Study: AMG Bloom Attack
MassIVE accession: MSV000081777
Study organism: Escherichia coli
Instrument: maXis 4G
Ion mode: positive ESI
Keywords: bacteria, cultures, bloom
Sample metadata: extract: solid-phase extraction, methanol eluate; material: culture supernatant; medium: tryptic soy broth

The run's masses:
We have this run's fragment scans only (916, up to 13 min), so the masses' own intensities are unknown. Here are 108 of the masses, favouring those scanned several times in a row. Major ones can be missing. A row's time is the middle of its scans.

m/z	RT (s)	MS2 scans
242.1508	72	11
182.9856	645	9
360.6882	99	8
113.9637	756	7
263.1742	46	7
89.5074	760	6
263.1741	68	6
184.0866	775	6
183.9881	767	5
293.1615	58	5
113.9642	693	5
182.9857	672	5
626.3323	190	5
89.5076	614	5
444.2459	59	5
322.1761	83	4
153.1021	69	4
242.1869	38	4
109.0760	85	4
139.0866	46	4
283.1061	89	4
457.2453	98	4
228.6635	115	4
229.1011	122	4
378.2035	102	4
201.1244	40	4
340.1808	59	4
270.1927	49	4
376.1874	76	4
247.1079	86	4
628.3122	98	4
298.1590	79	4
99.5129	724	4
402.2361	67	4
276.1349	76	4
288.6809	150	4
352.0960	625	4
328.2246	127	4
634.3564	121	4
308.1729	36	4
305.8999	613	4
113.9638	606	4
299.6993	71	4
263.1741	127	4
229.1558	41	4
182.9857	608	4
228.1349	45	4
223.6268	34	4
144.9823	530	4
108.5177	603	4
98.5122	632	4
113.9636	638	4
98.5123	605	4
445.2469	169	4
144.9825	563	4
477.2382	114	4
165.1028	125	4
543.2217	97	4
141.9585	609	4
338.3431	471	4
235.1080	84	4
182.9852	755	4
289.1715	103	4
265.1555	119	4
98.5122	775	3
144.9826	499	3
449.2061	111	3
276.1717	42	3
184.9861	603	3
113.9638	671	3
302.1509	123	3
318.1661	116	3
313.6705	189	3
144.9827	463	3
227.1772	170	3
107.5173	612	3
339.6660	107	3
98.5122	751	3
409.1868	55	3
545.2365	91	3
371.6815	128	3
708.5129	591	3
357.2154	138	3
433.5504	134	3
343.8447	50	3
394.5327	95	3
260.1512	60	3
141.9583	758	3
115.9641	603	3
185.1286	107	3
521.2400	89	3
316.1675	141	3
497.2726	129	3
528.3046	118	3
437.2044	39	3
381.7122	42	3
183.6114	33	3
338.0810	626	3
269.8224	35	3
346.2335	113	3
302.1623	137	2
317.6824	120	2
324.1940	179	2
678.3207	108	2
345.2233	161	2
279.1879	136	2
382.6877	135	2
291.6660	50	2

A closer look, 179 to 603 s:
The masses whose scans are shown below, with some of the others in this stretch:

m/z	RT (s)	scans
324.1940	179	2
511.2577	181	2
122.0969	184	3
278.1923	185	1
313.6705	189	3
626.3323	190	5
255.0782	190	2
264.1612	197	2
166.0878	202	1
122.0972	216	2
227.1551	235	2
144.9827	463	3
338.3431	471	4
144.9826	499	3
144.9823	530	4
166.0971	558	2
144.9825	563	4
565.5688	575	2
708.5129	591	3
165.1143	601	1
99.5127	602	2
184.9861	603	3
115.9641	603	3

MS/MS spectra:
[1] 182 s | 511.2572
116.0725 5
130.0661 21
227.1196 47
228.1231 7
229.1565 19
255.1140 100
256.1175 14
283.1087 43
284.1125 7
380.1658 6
C27H35N4O6+; most likely C27H34N4O6 as [M+H]+. No structure assigned. Confidence 0.95.

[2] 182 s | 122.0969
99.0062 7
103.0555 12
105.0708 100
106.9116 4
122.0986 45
The ion is C8H12N+. Confidence 1.00.

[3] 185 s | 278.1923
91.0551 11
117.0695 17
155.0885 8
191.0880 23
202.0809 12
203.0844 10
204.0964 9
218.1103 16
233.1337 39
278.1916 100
The ion is C20H24N+. Confidence 0.98. Likely class: Dibenzocycloheptenes.

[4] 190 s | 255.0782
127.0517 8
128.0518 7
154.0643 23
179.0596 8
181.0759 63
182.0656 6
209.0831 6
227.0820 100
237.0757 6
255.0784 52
C14H11N2O3+; most likely C14H10N2O3 as [M+H]+. No structure assigned. Confidence 0.93.
Possible structures for C14H10N2O3 [M+H]+ (probability): O=C(O)c1cc2c([nH]c3ccccc32)c(C=CO)n1 (in silico), p=6% | 9H-Pyrido(3,4-b)indole-3-carboxylic acid, 1-acetyl-, CC(=O)c1nc(C(=O)O)cc2c1[nH]c1ccccc12, p=6% | 5-methyl-4-oxo-1H-1,10-phenanthroline-2-carboxylic acid, Cc1cc2cccnc2c2[nH]c(C(=O)O)cc(=O)c12, p=3% | none of these, p=85%

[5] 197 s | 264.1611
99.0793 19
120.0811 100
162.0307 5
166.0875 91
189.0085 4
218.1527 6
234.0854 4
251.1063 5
C15H21NO3, seen as [M+H]+. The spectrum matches Phe-C6:0, CCCCCC(=O)NC(Cc1ccccc1)C(=O)O (MSI level 2).

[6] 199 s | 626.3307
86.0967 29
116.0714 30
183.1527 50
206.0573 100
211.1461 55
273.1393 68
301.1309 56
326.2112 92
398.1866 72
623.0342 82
C31H44N7O7+; most likely C31H43N7O7 as [M+H]+. No structure assigned. Confidence 0.90. Likely class: Carboxylic acids and derivatives.

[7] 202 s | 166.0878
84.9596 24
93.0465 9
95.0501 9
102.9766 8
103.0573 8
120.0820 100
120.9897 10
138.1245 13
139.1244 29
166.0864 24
C9H12NO2+; most likely C9H11NO2 as [M+H]+. No structure assigned. Confidence 0.93.
Possible structures (probability): Phenylalanine, NC(Cc1ccccc1)C(=O)O as [M+H]+, p=6% | Cinnamic acid, O=C(O)C=Cc1ccccc1 as [M+NH4]+, p=5% | none of these, p=89%

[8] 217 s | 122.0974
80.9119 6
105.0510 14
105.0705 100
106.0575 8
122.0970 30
The ion is C8H12N+. Confidence 0.98.

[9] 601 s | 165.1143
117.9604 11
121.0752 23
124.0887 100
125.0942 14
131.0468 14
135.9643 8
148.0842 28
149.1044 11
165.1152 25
The ion is C8H13N4+. Confidence 0.90.

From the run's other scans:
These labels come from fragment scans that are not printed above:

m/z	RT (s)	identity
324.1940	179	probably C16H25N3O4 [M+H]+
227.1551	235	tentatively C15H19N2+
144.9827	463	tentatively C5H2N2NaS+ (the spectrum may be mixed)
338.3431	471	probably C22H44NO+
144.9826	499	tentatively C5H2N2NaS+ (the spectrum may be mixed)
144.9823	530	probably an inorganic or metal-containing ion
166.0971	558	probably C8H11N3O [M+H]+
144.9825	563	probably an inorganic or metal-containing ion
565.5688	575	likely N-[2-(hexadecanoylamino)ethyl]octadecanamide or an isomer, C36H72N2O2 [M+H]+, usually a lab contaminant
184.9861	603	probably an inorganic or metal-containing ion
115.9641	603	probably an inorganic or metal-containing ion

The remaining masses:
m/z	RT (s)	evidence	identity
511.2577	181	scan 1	probably C27H34N4O6 [M+H]+
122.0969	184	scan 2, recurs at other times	C8H12N+ (perhaps background, or a peak's tail)
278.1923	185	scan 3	C20H24N+
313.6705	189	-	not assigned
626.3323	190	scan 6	probably C31H43N7O7 [M+H]+
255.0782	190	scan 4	probably C14H10N2O3 [M+H]+
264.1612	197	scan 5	putatively Phe-C6:0, C15H21NO3 [M+H]+
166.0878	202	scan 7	probably C9H11NO2 [M+H]+
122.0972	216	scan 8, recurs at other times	C8H12N+ (perhaps background, or a peak's tail)
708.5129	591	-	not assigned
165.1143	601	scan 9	C8H13N4+
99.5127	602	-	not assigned